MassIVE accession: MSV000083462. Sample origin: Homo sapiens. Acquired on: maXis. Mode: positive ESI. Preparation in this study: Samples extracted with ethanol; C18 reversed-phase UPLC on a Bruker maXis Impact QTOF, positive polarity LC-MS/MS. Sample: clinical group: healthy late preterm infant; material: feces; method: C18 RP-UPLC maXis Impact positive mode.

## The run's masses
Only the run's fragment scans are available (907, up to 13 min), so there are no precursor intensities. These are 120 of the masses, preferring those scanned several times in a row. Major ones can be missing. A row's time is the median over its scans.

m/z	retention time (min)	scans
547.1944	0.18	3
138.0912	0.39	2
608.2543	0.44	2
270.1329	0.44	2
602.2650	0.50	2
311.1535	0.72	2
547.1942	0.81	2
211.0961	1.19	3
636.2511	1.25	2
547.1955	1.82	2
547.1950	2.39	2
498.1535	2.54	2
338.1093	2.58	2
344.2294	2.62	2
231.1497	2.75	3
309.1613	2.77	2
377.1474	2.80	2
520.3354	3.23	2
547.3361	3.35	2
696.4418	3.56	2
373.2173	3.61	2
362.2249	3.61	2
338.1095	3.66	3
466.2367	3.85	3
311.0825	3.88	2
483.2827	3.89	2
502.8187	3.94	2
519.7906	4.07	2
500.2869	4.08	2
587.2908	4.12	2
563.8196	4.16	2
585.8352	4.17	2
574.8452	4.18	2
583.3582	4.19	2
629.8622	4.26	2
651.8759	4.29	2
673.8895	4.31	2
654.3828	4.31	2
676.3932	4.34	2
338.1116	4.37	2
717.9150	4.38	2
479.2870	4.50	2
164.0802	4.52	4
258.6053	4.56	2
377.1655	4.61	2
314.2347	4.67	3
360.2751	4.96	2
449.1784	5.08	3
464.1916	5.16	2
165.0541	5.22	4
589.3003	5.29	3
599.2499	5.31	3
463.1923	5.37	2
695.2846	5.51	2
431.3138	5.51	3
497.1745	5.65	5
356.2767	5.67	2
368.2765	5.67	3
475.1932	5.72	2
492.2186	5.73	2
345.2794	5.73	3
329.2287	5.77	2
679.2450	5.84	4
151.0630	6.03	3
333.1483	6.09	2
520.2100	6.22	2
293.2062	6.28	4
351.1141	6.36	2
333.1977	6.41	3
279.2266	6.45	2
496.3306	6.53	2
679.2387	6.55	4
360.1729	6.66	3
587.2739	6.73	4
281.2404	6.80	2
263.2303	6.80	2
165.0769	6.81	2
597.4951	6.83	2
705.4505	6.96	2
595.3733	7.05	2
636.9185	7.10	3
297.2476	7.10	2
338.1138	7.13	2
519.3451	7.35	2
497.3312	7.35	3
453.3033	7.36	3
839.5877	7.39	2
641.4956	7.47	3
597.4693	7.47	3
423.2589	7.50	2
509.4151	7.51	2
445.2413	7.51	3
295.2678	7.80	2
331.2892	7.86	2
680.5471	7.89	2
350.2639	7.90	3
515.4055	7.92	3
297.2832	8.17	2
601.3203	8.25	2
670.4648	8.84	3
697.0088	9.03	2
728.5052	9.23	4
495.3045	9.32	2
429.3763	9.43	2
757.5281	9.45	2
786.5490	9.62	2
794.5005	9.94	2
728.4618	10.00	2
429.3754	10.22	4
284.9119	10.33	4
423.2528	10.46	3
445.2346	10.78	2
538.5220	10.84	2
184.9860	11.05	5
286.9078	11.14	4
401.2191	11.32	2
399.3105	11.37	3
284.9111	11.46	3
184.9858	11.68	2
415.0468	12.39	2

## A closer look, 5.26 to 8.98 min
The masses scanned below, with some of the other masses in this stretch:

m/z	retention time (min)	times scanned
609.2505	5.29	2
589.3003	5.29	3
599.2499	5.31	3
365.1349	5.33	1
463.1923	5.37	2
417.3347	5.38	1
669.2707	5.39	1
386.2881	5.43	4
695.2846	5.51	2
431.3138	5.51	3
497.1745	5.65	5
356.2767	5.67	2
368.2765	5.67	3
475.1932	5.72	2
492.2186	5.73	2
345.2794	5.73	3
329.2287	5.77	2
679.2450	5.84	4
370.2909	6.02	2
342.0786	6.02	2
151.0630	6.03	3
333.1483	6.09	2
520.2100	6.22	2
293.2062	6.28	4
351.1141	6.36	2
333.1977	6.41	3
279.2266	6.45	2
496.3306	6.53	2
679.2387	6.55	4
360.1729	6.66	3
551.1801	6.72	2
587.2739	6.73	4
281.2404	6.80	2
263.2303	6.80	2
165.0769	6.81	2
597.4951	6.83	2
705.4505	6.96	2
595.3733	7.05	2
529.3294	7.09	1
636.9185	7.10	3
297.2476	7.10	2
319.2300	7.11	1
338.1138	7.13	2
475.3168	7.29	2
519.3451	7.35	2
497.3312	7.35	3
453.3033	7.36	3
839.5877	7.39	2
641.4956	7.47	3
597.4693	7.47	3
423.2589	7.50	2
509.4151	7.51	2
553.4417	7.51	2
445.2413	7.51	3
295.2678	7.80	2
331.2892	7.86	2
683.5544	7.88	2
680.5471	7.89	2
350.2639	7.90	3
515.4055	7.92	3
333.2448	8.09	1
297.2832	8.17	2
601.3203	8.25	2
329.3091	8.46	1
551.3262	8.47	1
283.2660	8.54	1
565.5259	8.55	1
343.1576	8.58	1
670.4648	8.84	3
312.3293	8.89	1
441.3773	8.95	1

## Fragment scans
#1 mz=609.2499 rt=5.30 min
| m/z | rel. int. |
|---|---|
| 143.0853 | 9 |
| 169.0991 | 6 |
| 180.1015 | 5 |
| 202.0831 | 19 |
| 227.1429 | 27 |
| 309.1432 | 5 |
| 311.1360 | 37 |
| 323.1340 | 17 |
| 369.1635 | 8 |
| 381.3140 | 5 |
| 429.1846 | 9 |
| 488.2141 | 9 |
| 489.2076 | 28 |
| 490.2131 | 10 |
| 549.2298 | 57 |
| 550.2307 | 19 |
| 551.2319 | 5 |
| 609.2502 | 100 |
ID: C28H42NaO13+; most likely C28H42O13 as [M+Na]+. No structure assigned. Estimated probability 0.95.
Peaks: m/z 609.2502 C28H42NaO13+ (precursor); m/z 549.2298 C26H38NaO11+ (loss of C2H4O2); m/z 429.1846 C22H30NaO7+; m/z 311.1360 C12H23O9+

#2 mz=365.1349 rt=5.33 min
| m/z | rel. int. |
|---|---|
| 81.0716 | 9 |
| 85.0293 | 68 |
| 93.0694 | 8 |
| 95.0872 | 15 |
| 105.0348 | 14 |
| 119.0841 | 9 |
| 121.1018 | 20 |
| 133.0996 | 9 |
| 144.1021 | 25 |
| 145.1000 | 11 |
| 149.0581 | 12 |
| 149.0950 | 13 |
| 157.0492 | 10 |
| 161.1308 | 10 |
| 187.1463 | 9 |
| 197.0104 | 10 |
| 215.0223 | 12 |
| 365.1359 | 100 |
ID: Tentatively Di(propylene glycol) dibenzoate, CC(COCC(C)OC(=O)c1ccccc1)OC(=O)c1ccccc1 or a related isomer (C20H22O5, [M+Na]+). A better scan would help confirm this. Estimated probability 0.58.
Ranked candidates for C20H22O5 [M+Na]+: Di(propylene glycol) dibenzoate, CC(COCC(C)OC(=O)c1ccccc1)OC(=O)c1ccccc1, p=0.10; 3-(3-benzoyloxypropoxy)propyl benzoate, O=C(OCCCOCCCOC(=O)c1ccccc1)c1ccccc1, p=0.05; 2-(2-benzoyloxypropoxy)propyl benzoate, CC(COC(=O)c1ccccc1)OCC(C)OC(=O)c1ccccc1, p=0.04; [2-(benzoyloxymethyl)-2-(hydroxymethyl)butyl] benzoate, CCC(CO)(COC(=O)c1ccccc1)COC(=O)c1ccccc1, p=0.03; something else, p=0.78
Peaks: m/z 365.1359 C20H22NaO5+ (precursor); m/z 149.0581 C7H10NaO2+; m/z 121.1018 C9H13+; m/z 105.0348 C7H5O+; m/z 95.0872 C7H11+; m/z 85.0293 C4H5O2+; m/z 81.0716 C6H9+

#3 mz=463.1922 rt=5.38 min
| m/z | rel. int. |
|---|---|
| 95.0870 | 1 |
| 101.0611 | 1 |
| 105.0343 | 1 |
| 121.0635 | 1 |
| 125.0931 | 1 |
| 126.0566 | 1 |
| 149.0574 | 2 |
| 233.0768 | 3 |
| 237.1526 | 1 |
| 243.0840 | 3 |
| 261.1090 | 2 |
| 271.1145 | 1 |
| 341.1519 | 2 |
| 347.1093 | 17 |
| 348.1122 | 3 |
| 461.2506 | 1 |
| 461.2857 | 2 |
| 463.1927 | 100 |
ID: C22H32NaO9+; most likely C22H32O9 as [M+Na]+. No structure assigned. Estimated probability 0.84.
Peaks: m/z 463.1927 C22H32NaO9+ (precursor); m/z 347.1093 C16H20NaO7+; m/z 271.1145 C11H20NaO6+; m/z 261.1090 C13H18NaO4+; m/z 243.0840 C9H16NaO6+; m/z 233.0768 C11H14NaO4+; m/z 149.0574 C7H10NaO2+; m/z 125.0931 C6H14NaO+; m/z 105.0343 C7H5O+; m/z 95.0870 C7H11+

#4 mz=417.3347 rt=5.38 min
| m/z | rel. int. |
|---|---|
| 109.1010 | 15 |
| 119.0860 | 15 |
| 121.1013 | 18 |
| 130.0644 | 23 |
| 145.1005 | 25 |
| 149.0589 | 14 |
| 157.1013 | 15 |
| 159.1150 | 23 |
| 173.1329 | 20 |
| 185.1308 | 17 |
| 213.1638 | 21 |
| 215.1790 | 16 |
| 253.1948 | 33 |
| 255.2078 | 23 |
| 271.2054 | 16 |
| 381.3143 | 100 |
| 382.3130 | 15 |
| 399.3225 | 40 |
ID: Tentatively 5beta-Bufol, CC(CCCC(C)(O)CO)C1CCC2C3C(O)CC4CC(O)CCC4(C)C3CC(O)C12C or a related isomer (C27H48O5, [M+H-2H2O]+). Estimated probability 0.55. Class: Steroids and steroid derivatives.
Peaks: m/z 399.3225 C27H43O2+ (loss of H2O); m/z 381.3143 C27H41O+ (loss of 2 H2O); m/z 271.2054 C19H27O+; m/z 215.1790 C16H23+; m/z 213.1638 C16H21+; m/z 173.1329 C13H17+; m/z 157.1013 C12H13+; m/z 149.0589 C9H9O2+; m/z 145.1005 C11H13+; m/z 121.1013 C9H13+; m/z 119.0860 C9H11+; m/z 109.1010 C8H13+

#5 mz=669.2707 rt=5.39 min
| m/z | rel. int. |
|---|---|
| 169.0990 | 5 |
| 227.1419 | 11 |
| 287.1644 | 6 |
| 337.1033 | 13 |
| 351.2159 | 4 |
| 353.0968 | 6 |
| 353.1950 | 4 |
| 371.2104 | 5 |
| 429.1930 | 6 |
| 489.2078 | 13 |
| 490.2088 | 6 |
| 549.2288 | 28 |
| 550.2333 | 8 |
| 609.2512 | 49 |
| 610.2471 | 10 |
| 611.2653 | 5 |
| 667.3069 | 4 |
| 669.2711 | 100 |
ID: Best ion formula, uncertain: C30H46NaO15+. A better scan would help confirm this. Estimated probability 0.72.
Peaks: m/z 669.2711 C30H46NaO15+ (precursor); m/z 609.2512 C28H42NaO13+ (loss of C2H4O2); m/z 489.2078 C24H34NaO9+; m/z 371.2104 C19H31O7+

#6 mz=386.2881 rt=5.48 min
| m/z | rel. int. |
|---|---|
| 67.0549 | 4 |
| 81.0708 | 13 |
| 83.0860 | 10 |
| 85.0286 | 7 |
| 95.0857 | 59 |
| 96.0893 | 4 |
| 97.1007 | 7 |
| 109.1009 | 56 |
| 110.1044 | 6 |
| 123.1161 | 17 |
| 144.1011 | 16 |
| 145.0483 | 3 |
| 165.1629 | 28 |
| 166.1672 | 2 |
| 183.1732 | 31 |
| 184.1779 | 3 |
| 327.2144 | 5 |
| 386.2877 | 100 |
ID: C21H40NO5+; most likely C21H39NO5 as [M+H]+. No structure assigned. Estimated probability 0.85.
Peaks: m/z 386.2877 C21H40NO5+ (precursor); m/z 327.2144 C18H31O5+ (loss of C3H9N); m/z 183.1732 C12H23O+; m/z 165.1629 C12H21+; m/z 145.0483 C6H9O4+; m/z 144.1011 C7H14NO2+; m/z 123.1161 C9H15+; m/z 109.1009 C8H13+; m/z 97.1007 C7H13+; m/z 95.0857 C7H11+; m/z 85.0286 C4H5O2+; m/z 83.0860 C6H11+; m/z 81.0708 C6H9+; m/z 67.0549 C5H7+

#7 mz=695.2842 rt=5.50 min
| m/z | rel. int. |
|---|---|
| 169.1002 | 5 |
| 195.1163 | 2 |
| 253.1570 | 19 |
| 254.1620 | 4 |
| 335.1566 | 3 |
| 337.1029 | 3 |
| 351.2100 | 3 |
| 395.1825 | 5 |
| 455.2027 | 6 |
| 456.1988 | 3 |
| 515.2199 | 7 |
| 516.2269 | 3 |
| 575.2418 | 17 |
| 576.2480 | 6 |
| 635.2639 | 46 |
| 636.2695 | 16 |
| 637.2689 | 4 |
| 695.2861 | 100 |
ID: Best ion formula, uncertain: C32H48NaO15+. Estimated probability 0.58.
Peaks: m/z 695.2861 C32H48NaO15+ (precursor); m/z 635.2639 C30H44NaO13+ (loss of C2H4O2); m/z 455.2027 C24H32NaO7+; m/z 395.1825 C22H28NaO5+

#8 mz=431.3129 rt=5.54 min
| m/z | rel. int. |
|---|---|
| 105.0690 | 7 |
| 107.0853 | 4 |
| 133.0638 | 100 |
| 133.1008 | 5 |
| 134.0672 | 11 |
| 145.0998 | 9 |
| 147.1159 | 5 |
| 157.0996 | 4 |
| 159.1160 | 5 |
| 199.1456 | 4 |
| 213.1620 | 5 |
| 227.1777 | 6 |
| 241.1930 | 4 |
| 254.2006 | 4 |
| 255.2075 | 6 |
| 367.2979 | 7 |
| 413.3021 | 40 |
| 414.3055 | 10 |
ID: Best ion formula, uncertain: C27H43O4+. A better scan would help confirm this. Estimated probability 0.83.
Peaks: m/z 413.3021 C27H41O3+ (loss of H2O); m/z 367.2979 C26H39O+ (loss of CH2O2 + H2O); m/z 241.1930 C18H25+; m/z 227.1777 C17H23+; m/z 213.1620 C16H21+; m/z 159.1160 C12H15+; m/z 147.1159 C11H15+; m/z 145.0998 C11H13+; m/z 133.1008 C10H13+; m/z 133.0638 C9H9O+; m/z 107.0853 C8H11+; m/z 105.0690 C8H9+

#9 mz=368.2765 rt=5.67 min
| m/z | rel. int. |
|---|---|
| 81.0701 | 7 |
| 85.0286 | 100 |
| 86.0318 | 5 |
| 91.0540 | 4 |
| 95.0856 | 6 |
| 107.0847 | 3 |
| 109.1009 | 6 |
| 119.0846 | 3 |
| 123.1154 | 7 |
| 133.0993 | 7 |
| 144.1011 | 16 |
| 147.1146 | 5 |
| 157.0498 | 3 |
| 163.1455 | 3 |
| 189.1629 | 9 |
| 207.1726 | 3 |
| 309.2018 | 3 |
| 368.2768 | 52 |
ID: Ion formula C21H38NO4+; adduct and structure open. Estimated probability 1.00. Class: Fatty Acyls.
Peaks: m/z 368.2768 C21H38NO4+ (precursor); m/z 189.1629 C14H21+; m/z 144.1011 C7H14NO2+; m/z 123.1154 C9H15+; m/z 109.1009 C8H13+; m/z 95.0856 C7H11+; m/z 85.0286 C4H5O2+; m/z 81.0701 C6H9+

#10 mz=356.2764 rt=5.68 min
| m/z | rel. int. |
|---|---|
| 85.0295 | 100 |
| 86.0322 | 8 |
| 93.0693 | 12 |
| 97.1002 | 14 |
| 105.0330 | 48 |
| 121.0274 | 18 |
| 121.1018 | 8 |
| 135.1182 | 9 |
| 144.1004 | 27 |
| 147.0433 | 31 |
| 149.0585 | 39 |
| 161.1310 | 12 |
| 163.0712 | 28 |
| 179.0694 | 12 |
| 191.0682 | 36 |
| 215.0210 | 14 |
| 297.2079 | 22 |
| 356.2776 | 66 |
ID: Ion formula C20H38NO4+; adduct and structure open. Estimated probability 0.99.
Peaks: m/z 356.2776 C20H38NO4+ (precursor); m/z 297.2079 C17H29O4+ (loss of C3H9N); m/z 179.0694 C10H11O3+; m/z 161.1310 C12H17+; m/z 149.0585 C9H9O2+; m/z 147.0433 C9H7O2+; m/z 144.1004 C7H14NO2+; m/z 135.1182 C10H15+; m/z 121.1018 C9H13+; m/z 121.0274 C7H5O2+; m/z 105.0330 C7H5O+; m/z 97.1002 C7H13+; m/z 93.0693 C7H9+; m/z 85.0295 C4H5O2+

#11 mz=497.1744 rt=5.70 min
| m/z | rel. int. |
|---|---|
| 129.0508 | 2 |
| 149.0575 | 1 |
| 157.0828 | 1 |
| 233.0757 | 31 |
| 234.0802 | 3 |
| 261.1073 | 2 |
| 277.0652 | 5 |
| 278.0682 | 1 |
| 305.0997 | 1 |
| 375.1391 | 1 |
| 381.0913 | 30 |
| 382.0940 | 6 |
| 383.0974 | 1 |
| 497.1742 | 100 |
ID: Best ion formula, uncertain: C25H30NaO9+. A better scan would help confirm this.

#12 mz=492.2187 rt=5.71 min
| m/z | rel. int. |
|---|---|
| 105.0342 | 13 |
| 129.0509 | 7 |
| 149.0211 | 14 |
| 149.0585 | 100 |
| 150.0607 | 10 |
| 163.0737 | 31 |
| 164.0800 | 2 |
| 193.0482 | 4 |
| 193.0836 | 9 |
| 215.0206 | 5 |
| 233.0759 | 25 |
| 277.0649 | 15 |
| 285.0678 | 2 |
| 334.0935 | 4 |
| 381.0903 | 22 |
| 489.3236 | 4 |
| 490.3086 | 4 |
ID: Best ion formula, uncertain: C25H34NO9+. This ion alone may not settle the call.

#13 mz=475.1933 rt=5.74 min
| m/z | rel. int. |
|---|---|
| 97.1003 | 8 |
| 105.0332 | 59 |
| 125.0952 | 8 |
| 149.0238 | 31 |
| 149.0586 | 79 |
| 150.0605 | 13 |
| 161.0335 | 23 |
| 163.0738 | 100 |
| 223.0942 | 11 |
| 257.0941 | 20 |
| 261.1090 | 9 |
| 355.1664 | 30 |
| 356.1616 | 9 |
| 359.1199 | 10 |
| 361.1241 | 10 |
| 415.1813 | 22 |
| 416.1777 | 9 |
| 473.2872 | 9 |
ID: Best ion formula, uncertain: C25H31O9+. This ion alone may not settle the call.

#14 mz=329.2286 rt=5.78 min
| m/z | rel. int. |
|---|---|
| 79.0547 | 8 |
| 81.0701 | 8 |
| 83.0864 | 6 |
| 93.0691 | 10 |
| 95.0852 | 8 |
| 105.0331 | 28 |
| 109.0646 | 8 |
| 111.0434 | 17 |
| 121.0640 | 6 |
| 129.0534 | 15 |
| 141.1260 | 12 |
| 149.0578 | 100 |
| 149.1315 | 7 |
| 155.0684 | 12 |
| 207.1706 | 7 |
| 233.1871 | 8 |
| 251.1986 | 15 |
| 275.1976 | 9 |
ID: Best ion formula, uncertain: C18H33O5+. This ion alone may not settle the call. Much of the strong signal is not assigned to this ion.

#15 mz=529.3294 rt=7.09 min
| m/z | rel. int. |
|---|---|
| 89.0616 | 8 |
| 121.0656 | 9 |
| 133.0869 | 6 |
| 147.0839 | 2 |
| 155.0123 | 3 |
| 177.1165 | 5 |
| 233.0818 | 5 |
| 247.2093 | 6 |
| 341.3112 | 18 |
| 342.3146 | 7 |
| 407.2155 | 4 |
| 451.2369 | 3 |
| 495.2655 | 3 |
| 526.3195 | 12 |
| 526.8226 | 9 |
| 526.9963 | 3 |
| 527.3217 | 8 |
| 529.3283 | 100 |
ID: Best ion formula, uncertain: C26H51NaO7P+. This ion alone may not settle the call.

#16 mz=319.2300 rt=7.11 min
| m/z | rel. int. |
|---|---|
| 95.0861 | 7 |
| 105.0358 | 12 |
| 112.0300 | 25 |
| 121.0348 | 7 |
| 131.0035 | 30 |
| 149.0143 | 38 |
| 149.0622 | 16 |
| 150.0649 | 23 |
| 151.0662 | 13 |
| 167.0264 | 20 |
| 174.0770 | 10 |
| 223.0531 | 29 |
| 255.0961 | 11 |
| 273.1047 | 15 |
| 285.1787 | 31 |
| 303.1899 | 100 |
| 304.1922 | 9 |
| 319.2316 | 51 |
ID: Best ion formula, uncertain: C20H31O3+. A better scan would help confirm this. Much of the strong signal is not assigned to this ion.

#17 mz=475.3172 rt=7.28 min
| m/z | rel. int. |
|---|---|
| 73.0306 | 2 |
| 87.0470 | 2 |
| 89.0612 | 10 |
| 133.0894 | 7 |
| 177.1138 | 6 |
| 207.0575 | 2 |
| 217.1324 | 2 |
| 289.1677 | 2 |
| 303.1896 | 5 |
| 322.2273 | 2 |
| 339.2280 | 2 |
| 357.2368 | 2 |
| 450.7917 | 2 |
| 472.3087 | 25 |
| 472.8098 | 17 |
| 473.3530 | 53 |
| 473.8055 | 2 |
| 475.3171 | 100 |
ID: Best ion formula, uncertain: C27H43N2O5+. This spectrum alone may not be enough to confirm it.

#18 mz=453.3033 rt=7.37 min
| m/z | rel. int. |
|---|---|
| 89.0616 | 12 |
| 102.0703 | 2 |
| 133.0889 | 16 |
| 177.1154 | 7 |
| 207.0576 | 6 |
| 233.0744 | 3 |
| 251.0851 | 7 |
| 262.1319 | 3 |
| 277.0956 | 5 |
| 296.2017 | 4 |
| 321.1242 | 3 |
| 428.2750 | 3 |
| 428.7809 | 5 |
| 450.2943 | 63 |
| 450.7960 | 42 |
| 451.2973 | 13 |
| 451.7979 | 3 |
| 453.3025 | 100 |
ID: Best ion formula, uncertain: C22H45O9+. This spectrum alone may not be enough to confirm it. Much of the strong signal is not assigned to this ion.

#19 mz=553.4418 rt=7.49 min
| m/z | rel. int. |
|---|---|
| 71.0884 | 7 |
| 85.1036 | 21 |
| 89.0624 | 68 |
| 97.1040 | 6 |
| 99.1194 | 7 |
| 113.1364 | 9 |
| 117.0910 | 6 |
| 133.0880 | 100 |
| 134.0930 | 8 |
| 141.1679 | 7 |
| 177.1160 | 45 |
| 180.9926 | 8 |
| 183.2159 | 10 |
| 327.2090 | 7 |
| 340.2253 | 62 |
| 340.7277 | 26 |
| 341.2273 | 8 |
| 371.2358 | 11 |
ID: Best ion formula, uncertain: C28H61N2O8+. This ion alone may not settle the call. Estimated probability 0.59.
Peaks: m/z 371.2358 C15H35N2O8+; m/z 117.0910 C6H13O2+

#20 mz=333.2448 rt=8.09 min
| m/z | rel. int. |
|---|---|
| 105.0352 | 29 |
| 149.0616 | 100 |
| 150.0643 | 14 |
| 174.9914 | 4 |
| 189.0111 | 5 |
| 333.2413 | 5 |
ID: Best ion formula, uncertain: C21H33O3+. A better scan would help confirm this. Estimated probability 0.69.
Peaks: m/z 333.2413 C21H33O3+ (precursor); m/z 149.0616 C9H9O2+; m/z 105.0352 C7H5O+

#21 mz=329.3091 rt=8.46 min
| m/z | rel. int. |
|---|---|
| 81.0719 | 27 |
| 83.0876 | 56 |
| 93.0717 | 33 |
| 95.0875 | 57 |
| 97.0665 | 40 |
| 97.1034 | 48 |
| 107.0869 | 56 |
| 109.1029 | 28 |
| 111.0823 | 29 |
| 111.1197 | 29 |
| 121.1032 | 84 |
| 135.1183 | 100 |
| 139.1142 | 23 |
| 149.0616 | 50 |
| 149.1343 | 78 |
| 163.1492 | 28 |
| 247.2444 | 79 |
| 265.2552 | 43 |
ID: C20H41O3+; most likely C20H40O3 as [M+H]+. No structure assigned. Estimated probability 0.80.
Ranked candidates for C20H40O3 [M+H]+: ethyl 18-hydroxyoctadecanoate, CCOC(=O)CCCCCCCCCCCCCCCCCO, p=0.07; ethyl 12-hydroxyoctadecanoate, CCCCCCC(O)CCCCCCCCCCC(=O)OCC, p=0.05; ethyl 10-hydroxyoctadecanoate, CCCCCCCCC(O)CCCCCCCCC(=O)OCC, p=0.03; ethyl 9-hydroxyoctadecanoate, CCCCCCCCCC(O)CCCCCCCC(=O)OCC, p=0.03; something else, p=0.82
Peaks: m/z 265.2552 C18H33O+; m/z 247.2444 C18H31+; m/z 163.1492 C12H19+; m/z 149.1343 C11H17+; m/z 135.1183 C10H15+; m/z 121.1032 C9H13+; m/z 111.0823 C7H11O+; m/z 109.1029 C8H13+; m/z 107.0869 C8H11+; m/z 97.0665 C6H9O+; m/z 95.0875 C7H11+; m/z 93.0717 C7H9+; m/z 83.0876 C6H11+; m/z 81.0719 C6H9+

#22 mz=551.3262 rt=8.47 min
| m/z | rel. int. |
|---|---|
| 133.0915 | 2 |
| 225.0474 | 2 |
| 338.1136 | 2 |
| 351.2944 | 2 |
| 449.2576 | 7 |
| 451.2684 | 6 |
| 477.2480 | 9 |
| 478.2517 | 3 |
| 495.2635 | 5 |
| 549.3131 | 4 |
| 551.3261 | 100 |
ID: Best ion formula, uncertain: C33H44FN2O4+. A better scan would help confirm this. Estimated probability 0.71.
Ranked candidates for C33H43FN2O4 [M+H]+: Cc1nc2c(cc(C3CCC(C)(C)CC3)n2C)c(-c2cc(F)c3c(c2C)CCCO3)c1C(OC(C)(C)C)C(=O)O, p=0.27; something else, p=0.73
Peaks: m/z 551.3261 C33H44FN2O4+ (precursor); m/z 495.2635 C29H36FN2O4+ (loss of C4H8); m/z 477.2480 C30H34FO4+ (loss of C3H10N2)

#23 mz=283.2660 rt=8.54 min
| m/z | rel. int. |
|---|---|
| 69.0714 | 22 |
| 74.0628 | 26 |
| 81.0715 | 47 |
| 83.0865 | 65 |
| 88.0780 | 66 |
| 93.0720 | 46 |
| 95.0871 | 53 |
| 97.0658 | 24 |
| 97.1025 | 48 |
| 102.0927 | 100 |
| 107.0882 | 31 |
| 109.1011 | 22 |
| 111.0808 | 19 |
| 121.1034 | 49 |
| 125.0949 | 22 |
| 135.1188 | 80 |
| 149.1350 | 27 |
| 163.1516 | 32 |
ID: Ion formula C18H35O2+; adduct and structure open. Estimated probability 1.00.
Peaks: m/z 135.1188 C10H15+; m/z 125.0949 C8H13O+; m/z 111.0808 C7H11O+; m/z 109.1011 C8H13+; m/z 97.1025 C7H13+; m/z 97.0658 C6H9O+; m/z 95.0871 C7H11+; m/z 93.0720 C7H9+; m/z 83.0865 C6H11+; m/z 81.0715 C6H9+; m/z 69.0714 C5H9+

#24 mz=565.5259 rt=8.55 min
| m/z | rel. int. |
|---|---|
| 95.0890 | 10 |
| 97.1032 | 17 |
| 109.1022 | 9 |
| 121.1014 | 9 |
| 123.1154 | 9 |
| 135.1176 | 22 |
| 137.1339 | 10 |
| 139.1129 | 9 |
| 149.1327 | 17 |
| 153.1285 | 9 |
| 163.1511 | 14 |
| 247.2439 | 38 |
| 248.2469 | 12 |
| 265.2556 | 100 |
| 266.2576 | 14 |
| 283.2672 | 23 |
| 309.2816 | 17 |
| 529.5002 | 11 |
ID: Ion formula C36H69O4+; adduct and structure open. Estimated probability 1.00. Class: Fatty Acyls.
Peaks: m/z 529.5002 C36H65O2+ (loss of 2 H2O); m/z 309.2816 C20H37O2+; m/z 283.2672 C18H35O2+; m/z 265.2556 C18H33O+; m/z 247.2439 C18H31+; m/z 153.1285 C10H17O+; m/z 149.1327 C11H17+; m/z 139.1129 C9H15O+; m/z 137.1339 C10H17+; m/z 135.1176 C10H15+; m/z 123.1154 C9H15+; m/z 121.1014 C9H13+; m/z 109.1022 C8H13+; m/z 97.1032 C7H13+

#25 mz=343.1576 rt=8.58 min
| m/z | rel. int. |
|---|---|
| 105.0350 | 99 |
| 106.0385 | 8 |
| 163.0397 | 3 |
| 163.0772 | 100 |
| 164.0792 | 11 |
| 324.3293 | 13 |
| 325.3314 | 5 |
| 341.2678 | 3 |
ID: Tentatively Di(propylene glycol) dibenzoate, CC(COCC(C)OC(=O)c1ccccc1)OC(=O)c1ccccc1 (C20H22O5, [M+H]+). Estimated probability 0.60. Class: Benzene and substituted derivatives.
Ranked candidates for C20H22O5 [M+H]+: Di(propylene glycol) dibenzoate, CC(COCC(C)OC(=O)c1ccccc1)OC(=O)c1ccccc1, p=0.60; 2-(2-benzoyloxypropoxy)propyl benzoate, CC(COC(=O)c1ccccc1)OCC(C)OC(=O)c1ccccc1, p=0.11; 3-(3-benzoyloxypropoxy)propyl benzoate, O=C(OCCCOCCCOC(=O)c1ccccc1)c1ccccc1, p=0.10; 2-(1-benzoyloxypropan-2-yloxy)propyl benzoate, CC(COC(=O)c1ccccc1)OC(C)COC(=O)c1ccccc1, p=0.09; something else, p=0.10
Peaks: m/z 163.0772 C10H11O2+; m/z 105.0350 C7H5O+

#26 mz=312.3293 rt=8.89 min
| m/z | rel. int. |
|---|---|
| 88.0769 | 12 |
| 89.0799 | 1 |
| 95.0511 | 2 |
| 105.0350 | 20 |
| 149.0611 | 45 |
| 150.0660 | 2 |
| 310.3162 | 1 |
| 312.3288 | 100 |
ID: Best ion formula, uncertain: C20H42NO+. A better scan would help confirm this.

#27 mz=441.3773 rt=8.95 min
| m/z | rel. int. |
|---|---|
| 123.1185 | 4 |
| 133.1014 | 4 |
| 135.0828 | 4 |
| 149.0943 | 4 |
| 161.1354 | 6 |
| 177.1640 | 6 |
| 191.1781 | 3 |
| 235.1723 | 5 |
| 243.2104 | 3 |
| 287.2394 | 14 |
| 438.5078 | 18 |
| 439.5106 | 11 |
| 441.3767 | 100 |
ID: Best ion formula, uncertain: C30H49O2+. A better scan would help confirm this.

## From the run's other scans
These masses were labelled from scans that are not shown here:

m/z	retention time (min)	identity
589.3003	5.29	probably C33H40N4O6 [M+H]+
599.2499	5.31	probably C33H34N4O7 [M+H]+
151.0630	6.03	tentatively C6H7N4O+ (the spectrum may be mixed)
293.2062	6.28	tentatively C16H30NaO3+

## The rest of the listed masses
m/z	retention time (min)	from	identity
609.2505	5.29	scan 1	probably C28H42O13 [M+Na]+
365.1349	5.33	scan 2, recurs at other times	tentatively Di(propylene glycol) dibenzoate or an isomer, C20H22O5 [M+Na]+, usually a lab contaminant (perhaps background, or a peak's tail)
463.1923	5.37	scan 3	probably C22H32O9 [M+Na]+
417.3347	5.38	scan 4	tentatively 5beta-Bufol or an isomer, C27H48O5 [M+H-2H2O]+
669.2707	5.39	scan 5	tentatively C30H46NaO15+
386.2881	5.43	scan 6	probably C21H39NO5 [M+H]+
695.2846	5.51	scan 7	tentatively C32H48NaO15+
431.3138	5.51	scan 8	tentatively C27H43O4+
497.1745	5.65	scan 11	tentatively C25H30NaO9+
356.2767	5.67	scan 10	C20H38NO4+
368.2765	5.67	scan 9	C21H38NO4+
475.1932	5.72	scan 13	tentatively C25H31O9+
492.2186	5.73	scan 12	tentatively C25H34NO9+
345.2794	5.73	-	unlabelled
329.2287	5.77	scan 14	tentatively C18H33O5+ (the spectrum may be mixed)
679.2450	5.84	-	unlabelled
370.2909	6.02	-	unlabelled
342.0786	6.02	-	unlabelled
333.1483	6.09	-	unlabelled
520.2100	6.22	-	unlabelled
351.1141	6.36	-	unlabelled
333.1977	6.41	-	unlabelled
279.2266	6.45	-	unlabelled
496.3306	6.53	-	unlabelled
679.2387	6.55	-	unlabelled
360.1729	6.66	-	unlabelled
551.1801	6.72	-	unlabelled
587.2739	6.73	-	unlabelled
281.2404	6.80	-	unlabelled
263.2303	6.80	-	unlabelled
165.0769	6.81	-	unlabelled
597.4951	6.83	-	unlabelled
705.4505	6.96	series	probably an ethoxylated polymer, in a series with steps of C2H4O
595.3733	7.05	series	probably an ethoxylated polymer, in a series with steps of C2H4O
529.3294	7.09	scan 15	tentatively C26H51NaO7P+
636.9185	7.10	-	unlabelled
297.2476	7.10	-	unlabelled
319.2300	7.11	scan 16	tentatively C20H31O3+ (the spectrum may be mixed)
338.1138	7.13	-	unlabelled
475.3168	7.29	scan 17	tentatively C27H43N2O5+
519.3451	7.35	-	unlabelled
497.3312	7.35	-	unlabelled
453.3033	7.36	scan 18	tentatively C22H45O9+ (the spectrum may be mixed)
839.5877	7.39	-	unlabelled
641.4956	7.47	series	probably an ethoxylated polymer, in a series with steps of C2H4O
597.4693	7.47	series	probably an ethoxylated polymer, in a series with steps of C2H4O
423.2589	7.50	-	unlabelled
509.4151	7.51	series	probably an ethoxylated polymer, in a series with steps of C2H4O
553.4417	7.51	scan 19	tentatively C28H61N2O8+
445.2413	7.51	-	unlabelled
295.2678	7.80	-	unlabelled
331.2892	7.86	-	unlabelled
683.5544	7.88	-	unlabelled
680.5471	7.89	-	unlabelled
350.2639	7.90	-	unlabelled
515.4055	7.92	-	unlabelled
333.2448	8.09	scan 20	tentatively C21H33O3+
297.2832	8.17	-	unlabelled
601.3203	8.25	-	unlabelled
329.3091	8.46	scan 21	probably C20H40O3 [M+H]+
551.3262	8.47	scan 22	tentatively C33H44FN2O4+
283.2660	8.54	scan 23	C18H35O2+
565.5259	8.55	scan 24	C36H69O4+
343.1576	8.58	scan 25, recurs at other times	tentatively Di(propylene glycol) dibenzoate, C20H22O5 [M+H]+, usually a lab contaminant (perhaps background, or a peak's tail)
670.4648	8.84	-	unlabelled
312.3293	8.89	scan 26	tentatively C20H42NO+
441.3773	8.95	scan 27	tentatively C30H49O2+